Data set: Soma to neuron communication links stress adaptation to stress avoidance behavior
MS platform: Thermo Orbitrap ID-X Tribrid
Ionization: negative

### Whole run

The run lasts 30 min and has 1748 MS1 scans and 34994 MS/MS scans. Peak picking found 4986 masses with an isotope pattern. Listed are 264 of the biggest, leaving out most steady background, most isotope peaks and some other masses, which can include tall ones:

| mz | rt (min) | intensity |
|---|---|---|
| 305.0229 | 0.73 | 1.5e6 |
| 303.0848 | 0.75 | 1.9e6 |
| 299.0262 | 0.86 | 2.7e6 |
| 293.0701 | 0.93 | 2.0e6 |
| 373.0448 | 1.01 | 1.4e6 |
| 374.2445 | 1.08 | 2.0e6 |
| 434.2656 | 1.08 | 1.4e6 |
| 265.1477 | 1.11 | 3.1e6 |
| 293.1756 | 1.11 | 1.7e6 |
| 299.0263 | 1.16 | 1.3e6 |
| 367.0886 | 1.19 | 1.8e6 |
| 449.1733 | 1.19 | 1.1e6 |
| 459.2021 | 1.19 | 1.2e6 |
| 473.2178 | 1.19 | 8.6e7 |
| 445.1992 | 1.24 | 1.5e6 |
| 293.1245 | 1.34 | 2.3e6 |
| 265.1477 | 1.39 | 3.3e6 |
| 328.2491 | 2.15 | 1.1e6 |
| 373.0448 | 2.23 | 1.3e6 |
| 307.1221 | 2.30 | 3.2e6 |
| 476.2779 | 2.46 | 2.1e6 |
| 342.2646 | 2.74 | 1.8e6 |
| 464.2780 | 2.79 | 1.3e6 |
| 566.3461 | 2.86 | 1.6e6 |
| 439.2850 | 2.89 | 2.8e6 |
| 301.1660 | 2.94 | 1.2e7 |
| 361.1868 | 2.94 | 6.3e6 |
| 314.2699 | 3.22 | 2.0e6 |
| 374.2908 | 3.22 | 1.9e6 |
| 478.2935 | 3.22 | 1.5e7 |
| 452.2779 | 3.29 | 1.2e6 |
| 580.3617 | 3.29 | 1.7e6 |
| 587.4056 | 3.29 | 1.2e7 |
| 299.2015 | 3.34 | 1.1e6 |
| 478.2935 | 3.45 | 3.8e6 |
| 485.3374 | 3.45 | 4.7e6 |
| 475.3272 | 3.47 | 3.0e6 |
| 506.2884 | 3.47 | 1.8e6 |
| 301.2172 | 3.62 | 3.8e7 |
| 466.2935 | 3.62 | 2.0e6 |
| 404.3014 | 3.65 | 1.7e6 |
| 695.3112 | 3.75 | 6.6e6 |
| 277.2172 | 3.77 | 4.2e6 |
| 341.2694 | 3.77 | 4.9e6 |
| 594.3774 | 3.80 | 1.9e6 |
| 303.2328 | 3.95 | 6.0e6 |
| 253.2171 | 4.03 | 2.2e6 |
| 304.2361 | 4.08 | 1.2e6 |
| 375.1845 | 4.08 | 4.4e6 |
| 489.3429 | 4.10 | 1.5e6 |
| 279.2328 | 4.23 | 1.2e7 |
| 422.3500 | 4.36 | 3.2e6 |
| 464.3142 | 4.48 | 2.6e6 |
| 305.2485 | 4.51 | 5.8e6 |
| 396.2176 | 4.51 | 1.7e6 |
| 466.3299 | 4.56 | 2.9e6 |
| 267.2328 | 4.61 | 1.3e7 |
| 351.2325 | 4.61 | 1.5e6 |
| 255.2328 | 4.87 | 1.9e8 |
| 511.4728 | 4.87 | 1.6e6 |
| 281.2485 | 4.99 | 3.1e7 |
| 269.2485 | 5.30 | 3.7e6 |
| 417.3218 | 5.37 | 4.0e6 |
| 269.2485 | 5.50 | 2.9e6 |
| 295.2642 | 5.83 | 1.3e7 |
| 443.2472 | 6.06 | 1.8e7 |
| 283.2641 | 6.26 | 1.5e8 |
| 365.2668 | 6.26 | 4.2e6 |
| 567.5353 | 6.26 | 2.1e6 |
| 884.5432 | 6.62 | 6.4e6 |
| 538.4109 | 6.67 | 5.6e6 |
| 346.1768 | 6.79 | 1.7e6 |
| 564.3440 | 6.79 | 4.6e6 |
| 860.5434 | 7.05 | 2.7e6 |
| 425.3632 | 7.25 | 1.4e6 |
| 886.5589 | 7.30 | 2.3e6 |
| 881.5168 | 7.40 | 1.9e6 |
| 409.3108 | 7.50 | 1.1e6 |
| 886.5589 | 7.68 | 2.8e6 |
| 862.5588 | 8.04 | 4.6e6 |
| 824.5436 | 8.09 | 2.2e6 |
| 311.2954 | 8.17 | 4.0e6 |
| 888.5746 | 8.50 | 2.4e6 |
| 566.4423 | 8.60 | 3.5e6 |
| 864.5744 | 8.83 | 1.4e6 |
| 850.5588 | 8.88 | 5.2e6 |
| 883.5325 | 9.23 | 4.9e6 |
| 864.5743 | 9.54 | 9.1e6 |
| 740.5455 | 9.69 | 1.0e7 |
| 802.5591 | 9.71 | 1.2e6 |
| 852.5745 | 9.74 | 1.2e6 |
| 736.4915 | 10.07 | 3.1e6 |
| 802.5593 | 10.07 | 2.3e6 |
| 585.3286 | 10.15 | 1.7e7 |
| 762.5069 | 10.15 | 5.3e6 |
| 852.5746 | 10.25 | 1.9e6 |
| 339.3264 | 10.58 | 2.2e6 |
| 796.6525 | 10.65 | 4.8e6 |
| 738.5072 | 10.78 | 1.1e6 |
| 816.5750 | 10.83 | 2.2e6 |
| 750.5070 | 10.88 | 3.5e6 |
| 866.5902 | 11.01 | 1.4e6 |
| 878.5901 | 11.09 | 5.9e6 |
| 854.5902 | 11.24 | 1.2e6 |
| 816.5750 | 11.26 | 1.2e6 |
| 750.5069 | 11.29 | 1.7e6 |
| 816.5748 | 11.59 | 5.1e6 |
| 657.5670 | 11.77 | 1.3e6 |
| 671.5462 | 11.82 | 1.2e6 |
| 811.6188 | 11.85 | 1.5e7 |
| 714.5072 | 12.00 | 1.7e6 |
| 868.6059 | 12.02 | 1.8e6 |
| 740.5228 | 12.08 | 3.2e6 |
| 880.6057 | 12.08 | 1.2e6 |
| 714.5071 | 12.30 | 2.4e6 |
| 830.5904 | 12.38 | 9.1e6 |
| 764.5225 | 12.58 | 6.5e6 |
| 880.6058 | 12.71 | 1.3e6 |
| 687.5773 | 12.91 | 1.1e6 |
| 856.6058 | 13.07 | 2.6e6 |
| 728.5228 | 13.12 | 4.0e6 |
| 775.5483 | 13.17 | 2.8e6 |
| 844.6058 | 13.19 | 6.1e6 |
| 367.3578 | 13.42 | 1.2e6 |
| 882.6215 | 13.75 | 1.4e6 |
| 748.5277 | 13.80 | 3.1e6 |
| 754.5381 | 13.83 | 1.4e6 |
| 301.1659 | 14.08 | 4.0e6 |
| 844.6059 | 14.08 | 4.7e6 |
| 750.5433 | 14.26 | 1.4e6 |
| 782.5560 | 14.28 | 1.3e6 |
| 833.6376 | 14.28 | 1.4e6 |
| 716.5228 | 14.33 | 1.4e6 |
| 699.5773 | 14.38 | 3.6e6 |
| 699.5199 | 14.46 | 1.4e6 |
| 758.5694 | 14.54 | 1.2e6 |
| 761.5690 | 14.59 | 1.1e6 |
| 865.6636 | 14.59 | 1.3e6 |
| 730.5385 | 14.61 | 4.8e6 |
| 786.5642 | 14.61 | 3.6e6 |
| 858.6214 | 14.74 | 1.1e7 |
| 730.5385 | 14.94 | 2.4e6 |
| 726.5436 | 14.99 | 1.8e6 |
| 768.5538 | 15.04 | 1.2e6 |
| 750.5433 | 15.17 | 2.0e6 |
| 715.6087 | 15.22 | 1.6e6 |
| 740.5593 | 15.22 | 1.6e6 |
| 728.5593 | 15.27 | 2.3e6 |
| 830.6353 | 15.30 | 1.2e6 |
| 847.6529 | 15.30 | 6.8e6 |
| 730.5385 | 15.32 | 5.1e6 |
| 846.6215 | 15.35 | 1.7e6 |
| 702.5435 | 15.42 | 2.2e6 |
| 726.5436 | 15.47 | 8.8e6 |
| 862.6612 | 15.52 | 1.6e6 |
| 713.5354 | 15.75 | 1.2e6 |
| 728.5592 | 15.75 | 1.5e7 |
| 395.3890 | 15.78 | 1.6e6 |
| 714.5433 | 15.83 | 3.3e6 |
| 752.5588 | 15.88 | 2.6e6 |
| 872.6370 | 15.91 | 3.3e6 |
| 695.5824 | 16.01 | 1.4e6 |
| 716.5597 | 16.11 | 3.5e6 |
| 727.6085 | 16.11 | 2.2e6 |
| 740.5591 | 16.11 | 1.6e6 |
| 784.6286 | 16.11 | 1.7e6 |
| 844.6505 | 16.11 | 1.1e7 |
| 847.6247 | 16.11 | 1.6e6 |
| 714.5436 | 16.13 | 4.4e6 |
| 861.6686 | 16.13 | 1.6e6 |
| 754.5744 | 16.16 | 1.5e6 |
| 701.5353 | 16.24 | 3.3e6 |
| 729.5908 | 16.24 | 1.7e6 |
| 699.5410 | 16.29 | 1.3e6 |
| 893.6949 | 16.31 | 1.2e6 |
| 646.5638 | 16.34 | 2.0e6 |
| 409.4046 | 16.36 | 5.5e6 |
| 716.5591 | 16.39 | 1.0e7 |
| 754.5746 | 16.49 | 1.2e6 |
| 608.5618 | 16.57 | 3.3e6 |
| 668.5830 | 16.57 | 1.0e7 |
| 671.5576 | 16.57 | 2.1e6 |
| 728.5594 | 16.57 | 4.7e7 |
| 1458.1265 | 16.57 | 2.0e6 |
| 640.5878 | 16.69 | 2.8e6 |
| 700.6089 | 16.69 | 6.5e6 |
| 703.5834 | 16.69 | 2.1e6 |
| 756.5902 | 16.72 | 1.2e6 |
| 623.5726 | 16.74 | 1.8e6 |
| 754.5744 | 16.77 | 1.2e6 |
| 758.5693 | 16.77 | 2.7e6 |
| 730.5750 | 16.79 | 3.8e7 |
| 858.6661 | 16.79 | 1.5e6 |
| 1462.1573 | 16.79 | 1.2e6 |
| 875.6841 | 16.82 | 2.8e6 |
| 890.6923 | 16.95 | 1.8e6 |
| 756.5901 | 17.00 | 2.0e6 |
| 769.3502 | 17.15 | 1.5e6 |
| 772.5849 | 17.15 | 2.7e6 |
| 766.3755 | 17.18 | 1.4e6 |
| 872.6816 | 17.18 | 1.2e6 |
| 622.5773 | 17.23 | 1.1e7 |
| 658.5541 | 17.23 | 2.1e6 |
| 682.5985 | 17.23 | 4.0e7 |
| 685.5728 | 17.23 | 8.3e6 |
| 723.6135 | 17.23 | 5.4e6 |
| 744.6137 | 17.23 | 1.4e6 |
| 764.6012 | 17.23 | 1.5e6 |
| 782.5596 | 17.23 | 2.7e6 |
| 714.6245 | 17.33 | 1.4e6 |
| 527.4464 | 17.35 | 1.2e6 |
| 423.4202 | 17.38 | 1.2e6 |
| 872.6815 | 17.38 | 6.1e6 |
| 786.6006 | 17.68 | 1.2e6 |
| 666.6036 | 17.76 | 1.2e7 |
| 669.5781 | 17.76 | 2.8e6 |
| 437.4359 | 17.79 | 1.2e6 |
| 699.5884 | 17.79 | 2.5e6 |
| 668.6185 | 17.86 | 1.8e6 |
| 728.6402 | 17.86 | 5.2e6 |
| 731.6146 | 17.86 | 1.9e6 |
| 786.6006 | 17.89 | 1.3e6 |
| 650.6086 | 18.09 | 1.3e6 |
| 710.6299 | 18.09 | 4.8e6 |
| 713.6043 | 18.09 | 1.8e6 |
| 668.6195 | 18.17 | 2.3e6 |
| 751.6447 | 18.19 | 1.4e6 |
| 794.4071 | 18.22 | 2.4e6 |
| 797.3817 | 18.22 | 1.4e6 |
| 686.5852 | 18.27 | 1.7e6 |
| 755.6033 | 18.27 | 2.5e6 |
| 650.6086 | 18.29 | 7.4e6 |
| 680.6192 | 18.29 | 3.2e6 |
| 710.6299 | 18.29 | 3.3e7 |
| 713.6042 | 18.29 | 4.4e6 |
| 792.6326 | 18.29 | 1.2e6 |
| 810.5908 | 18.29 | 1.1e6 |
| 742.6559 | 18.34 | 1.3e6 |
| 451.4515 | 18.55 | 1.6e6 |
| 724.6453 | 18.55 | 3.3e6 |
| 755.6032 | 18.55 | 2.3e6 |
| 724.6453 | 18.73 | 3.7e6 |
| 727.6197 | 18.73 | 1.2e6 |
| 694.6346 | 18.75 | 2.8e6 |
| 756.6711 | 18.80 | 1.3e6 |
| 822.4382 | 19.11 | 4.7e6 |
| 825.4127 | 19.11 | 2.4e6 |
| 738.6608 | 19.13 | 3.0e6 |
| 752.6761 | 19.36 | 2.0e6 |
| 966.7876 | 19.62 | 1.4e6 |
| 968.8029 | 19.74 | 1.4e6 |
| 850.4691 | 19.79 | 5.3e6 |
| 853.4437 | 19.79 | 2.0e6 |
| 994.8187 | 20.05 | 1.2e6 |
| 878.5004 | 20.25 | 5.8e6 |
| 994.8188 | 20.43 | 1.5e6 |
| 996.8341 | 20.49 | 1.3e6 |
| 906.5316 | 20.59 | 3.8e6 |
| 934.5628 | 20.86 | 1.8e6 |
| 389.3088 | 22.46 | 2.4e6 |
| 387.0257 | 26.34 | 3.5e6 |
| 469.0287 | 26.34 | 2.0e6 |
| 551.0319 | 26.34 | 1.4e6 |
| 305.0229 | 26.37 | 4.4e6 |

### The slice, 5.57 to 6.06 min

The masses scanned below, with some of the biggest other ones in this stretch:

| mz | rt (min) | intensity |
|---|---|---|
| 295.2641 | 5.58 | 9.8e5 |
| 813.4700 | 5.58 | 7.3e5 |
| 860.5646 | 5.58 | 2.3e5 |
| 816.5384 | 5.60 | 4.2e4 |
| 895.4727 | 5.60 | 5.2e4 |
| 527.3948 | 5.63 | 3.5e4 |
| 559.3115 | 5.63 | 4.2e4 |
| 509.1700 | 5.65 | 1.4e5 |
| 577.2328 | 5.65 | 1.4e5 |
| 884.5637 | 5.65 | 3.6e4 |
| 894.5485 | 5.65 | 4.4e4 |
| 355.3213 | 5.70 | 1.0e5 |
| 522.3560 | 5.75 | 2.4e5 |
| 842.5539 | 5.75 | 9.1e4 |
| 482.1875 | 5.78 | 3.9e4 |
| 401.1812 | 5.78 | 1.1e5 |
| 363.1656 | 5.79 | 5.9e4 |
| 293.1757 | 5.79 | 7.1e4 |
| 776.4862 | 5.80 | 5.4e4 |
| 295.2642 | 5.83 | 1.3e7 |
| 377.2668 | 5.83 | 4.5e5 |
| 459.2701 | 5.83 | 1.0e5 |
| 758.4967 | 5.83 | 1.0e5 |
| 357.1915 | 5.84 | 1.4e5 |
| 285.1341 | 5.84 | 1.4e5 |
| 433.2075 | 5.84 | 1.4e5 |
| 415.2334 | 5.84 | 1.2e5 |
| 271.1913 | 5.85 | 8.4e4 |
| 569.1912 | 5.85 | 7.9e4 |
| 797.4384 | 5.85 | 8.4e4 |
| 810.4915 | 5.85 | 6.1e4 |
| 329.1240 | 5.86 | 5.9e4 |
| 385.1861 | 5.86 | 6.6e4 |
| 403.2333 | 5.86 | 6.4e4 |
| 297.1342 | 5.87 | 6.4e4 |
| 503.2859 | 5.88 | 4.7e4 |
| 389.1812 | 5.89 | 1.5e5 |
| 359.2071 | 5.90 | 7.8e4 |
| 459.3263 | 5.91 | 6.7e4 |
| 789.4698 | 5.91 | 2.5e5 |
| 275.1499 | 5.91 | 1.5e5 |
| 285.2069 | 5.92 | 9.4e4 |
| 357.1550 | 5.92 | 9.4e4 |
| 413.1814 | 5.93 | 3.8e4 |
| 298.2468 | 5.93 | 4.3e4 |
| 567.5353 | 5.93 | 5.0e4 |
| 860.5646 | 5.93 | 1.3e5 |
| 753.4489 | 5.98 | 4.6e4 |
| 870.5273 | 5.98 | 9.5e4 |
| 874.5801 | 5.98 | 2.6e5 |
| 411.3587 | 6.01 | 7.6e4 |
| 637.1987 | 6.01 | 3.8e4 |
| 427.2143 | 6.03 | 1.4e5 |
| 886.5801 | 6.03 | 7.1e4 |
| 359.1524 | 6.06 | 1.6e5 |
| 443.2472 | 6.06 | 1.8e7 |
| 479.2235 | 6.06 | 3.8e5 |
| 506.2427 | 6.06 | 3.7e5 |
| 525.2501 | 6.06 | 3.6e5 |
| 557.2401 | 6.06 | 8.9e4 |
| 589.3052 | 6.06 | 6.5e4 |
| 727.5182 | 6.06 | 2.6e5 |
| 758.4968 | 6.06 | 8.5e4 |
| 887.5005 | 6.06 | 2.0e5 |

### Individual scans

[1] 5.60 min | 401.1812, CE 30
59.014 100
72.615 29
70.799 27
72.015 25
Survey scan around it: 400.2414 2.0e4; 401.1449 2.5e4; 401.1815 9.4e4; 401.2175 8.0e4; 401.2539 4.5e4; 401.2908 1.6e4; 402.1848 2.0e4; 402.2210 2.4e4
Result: Best ion formula, uncertain: C19H29O9-. This scan alone may not settle the call. The spectrum may be mixed.

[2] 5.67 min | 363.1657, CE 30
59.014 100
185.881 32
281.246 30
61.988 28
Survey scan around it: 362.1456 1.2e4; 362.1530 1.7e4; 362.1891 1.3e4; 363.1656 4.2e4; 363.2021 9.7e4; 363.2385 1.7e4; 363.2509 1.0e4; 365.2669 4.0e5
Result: Ion formula C16H27O9-; adduct and structure open. This scan alone may not settle the call. The spectrum may be mixed.

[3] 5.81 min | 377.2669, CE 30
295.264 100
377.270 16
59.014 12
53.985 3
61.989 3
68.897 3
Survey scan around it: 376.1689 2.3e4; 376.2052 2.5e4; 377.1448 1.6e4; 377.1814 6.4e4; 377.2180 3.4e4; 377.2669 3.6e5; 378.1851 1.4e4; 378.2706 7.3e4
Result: Ion formula C21H38NaO4-; adduct and structure open. This ion alone may not settle the call.

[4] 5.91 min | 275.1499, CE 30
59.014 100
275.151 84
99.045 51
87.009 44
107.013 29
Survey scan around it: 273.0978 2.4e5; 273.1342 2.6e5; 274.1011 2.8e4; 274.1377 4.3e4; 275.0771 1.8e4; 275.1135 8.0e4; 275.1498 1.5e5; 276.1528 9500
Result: Ion formula C13H23O6-; adduct and structure open.

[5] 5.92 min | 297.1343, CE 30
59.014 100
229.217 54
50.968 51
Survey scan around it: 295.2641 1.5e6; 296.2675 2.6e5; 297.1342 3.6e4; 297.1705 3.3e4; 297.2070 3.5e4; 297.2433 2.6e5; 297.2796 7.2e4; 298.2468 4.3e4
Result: Ion formula C15H21O6-; adduct and structure open. This scan alone may not settle the call. The spectrum may be mixed.

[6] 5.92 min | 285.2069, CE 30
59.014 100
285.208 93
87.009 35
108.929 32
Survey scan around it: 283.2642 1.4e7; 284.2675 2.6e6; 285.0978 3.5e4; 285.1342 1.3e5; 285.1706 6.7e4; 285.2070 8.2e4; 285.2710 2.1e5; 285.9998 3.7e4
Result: Ion formula C16H29O4-; adduct and structure open.

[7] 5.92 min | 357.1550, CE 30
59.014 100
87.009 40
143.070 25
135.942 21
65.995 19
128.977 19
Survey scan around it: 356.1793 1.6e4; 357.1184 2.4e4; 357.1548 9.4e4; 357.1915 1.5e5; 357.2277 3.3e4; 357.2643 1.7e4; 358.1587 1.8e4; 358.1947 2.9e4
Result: Ion formula C17H25O8-; adduct and structure open. This scan alone may not settle the call. The spectrum may be mixed.

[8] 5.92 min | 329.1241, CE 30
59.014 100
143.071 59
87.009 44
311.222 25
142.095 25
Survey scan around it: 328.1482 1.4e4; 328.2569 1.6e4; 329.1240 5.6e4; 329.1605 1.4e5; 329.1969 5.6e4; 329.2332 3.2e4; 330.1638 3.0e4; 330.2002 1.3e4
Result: Best ion formula, uncertain: C15H21O8-. This scan alone may not settle the call. The spectrum may be mixed.

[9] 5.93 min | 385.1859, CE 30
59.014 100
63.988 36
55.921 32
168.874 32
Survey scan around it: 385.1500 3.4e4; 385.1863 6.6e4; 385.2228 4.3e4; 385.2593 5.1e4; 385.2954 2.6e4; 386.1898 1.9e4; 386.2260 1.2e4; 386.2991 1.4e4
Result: Ion formula C19H29O8-; adduct and structure open. This scan alone may not settle the call. The spectrum may be mixed.

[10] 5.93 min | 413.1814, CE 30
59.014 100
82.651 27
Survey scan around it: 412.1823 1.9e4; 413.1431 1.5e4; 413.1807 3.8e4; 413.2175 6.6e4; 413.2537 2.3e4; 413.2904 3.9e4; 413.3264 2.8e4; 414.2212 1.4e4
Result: Ion formula C20H29O9-; adduct and structure open. This scan alone may not settle the call. The spectrum may be mixed.

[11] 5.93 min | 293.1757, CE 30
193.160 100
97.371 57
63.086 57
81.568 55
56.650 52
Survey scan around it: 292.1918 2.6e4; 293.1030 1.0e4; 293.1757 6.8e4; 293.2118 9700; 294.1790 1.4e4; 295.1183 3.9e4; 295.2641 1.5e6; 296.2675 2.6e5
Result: Ion formula C17H25O4-; adduct and structure open. This scan alone may not settle the call. Much of the strong signal is not assigned to this ion.

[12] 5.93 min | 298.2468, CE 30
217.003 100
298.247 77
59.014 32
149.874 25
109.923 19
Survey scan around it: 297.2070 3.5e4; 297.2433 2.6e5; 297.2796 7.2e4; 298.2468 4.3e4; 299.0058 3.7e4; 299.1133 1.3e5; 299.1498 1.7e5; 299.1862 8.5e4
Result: Best ion formula, uncertain: C18H33O3-. What was isolated is the M+1 isotope of that ion. The spectrum may be mixed.

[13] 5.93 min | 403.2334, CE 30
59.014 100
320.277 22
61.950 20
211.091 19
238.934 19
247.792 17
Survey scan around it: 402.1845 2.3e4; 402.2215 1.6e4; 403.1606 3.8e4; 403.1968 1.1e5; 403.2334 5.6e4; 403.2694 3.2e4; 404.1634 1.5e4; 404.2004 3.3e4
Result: Best ion formula, uncertain: C20H35O8-. The spectrum may be mixed.

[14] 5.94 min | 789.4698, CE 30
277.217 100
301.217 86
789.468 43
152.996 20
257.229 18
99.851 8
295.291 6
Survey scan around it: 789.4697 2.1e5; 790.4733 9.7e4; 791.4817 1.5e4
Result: The fragments point to phosphatidylglycerol (or its isomer BMP): PG 18:3_20:5, C44H71O10P, [M-H]-.

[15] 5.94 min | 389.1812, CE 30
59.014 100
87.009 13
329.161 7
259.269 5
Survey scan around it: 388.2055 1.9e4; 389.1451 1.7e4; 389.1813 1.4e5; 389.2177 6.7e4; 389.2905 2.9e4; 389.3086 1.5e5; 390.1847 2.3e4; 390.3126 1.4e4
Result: Ion formula C18H29O9-; adduct and structure open.

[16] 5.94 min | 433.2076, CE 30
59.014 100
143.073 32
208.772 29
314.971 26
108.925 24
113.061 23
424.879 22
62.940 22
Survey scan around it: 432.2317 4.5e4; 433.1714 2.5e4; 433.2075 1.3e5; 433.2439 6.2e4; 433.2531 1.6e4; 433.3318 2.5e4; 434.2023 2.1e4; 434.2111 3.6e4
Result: Ion formula C20H33O10-; adduct and structure open. This scan alone may not settle the call. The spectrum may be mixed.

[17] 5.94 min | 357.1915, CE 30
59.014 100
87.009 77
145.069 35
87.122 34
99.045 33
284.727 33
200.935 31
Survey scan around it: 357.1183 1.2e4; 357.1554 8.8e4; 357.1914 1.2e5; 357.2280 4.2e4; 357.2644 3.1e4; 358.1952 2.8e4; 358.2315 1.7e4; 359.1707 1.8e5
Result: Best ion formula, uncertain: C18H29O7-. The spectrum may be mixed.

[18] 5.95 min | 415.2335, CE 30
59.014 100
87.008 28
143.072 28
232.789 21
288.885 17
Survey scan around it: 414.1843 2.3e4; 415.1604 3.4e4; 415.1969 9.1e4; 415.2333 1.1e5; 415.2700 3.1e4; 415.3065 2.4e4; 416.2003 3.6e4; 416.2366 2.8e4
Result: Best ion formula, uncertain: C21H35O8-. The spectrum may be mixed.

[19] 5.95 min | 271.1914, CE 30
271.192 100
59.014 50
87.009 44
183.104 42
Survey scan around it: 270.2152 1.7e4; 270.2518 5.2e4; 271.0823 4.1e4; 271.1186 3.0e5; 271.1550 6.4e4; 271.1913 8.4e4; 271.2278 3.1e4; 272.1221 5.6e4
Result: Ion formula C15H27O4-; adduct and structure open.

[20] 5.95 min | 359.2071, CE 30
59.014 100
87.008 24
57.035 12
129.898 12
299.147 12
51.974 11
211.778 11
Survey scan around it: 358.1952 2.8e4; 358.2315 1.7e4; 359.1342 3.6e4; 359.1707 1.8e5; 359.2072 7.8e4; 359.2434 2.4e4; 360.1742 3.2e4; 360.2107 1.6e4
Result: Ion formula C18H31O7-; adduct and structure open.

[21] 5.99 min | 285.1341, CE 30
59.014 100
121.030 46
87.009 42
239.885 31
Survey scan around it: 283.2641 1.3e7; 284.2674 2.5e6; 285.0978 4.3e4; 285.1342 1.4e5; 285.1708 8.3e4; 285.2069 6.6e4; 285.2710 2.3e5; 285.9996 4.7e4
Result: Ion formula C14H21O6-; adduct and structure open.

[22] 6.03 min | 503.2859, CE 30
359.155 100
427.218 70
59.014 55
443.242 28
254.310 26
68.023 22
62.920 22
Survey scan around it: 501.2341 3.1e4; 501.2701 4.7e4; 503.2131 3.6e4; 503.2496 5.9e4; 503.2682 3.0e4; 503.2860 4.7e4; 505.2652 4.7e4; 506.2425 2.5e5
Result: Best ion formula, uncertain: C25H43O10-. This ion alone may not settle the call. Much of the strong signal is not assigned to this ion. The spectrum may be mixed.

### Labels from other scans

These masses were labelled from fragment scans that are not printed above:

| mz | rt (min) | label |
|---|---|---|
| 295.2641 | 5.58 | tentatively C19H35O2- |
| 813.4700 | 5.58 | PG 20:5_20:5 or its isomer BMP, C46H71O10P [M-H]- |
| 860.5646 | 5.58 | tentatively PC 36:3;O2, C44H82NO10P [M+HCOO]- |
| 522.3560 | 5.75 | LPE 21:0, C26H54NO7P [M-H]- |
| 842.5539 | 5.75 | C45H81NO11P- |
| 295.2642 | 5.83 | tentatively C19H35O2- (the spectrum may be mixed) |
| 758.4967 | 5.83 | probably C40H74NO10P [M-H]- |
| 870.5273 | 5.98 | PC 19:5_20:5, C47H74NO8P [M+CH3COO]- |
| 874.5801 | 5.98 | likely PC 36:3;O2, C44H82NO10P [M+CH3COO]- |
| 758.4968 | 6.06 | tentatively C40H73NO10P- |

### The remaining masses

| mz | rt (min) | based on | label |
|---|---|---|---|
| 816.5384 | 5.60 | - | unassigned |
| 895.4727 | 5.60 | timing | probably [M-H+CH3COONa]- of the molecule that gives 813.4700 (PG 20:5_20:5 or its isomer BMP) |
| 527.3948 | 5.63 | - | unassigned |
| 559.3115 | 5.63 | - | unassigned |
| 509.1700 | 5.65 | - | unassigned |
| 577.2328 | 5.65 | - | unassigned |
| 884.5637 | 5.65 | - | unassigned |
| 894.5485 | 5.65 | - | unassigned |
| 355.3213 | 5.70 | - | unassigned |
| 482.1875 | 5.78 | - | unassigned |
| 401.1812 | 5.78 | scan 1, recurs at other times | tentatively C19H29O9- (the spectrum may be mixed) (perhaps background, or a peak's tail) |
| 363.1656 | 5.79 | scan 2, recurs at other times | probably C16H27O9- (the spectrum may be mixed) (perhaps background, or a peak's tail) |
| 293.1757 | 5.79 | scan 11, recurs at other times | probably C17H25O4- (the spectrum may be mixed) (perhaps background, or a peak's tail) |
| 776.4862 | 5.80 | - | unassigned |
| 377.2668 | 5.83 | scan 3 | probably C21H38NaO4- |
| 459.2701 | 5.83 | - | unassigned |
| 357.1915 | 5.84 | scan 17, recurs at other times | tentatively C18H29O7- (the spectrum may be mixed) (perhaps background, or a peak's tail) |
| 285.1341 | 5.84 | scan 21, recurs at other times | C14H21O6- (perhaps background, or a peak's tail) |
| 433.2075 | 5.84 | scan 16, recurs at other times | probably C20H33O10- (the spectrum may be mixed) (perhaps background, or a peak's tail) |
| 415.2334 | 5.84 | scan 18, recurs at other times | tentatively C21H35O8- (the spectrum may be mixed) (perhaps background, or a peak's tail) |
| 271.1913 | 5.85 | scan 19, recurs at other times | C15H27O4- (perhaps background, or a peak's tail) |
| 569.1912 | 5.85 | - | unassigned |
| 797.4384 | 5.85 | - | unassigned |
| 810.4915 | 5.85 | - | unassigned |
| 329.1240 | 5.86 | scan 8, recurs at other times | tentatively C15H21O8- (the spectrum may be mixed) (perhaps background, or a peak's tail) |
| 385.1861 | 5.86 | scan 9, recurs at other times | probably C19H29O8- (the spectrum may be mixed) (perhaps background, or a peak's tail) |
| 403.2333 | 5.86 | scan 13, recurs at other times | tentatively C20H35O8- (the spectrum may be mixed) (perhaps background, or a peak's tail) |
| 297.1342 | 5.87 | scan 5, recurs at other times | probably C15H21O6- (the spectrum may be mixed) (perhaps background, or a peak's tail) |
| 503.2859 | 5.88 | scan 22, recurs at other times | tentatively C25H43O10- (the spectrum may be mixed) (perhaps background, or a peak's tail) |
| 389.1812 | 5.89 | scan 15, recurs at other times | C18H29O9- (perhaps background, or a peak's tail) |
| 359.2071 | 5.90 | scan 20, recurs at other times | C18H31O7- (perhaps background, or a peak's tail) |
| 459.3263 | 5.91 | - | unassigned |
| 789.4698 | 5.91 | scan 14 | PG 18:3_20:5 or its isomer BMP, C44H71O10P [M-H]- |
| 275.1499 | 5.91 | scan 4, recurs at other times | C13H23O6- (perhaps background, or a peak's tail) |
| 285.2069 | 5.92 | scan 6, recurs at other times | C16H29O4- (perhaps background, or a peak's tail) |
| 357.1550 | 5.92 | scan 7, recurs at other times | probably C17H25O8- (the spectrum may be mixed) (perhaps background, or a peak's tail) |
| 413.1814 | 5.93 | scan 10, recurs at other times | probably C20H29O9- (the spectrum may be mixed) (perhaps background, or a peak's tail) |
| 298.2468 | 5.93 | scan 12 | perhaps an isotope peak of C18H33O3- |
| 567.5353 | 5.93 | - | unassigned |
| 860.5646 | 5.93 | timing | probably [M+HCOO]- of the molecule that gives 874.5801 (likely PC 36:3;O2) |
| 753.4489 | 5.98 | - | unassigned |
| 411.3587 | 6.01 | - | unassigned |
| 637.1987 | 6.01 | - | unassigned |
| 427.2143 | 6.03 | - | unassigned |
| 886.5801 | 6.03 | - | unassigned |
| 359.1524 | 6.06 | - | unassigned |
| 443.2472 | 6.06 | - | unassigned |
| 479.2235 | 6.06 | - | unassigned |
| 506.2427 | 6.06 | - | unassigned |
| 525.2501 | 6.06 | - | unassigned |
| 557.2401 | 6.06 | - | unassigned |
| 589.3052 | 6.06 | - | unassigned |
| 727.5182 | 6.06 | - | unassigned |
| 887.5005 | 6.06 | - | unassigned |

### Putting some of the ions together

- At 5.58 min, 2 masses probably come from one molecule, PG 20:5_20:5 or its isomer BMP (C46H71O10P): 813.4700 [M-H]- and 895.4727 [M-H+CH3COONa]-.
- At 5.98 min, 2 masses probably come from one molecule, likely PC 36:3;O2 (C44H82NO10P): 874.5801 [M+CH3COO]- and 860.5646 [M+HCOO]-.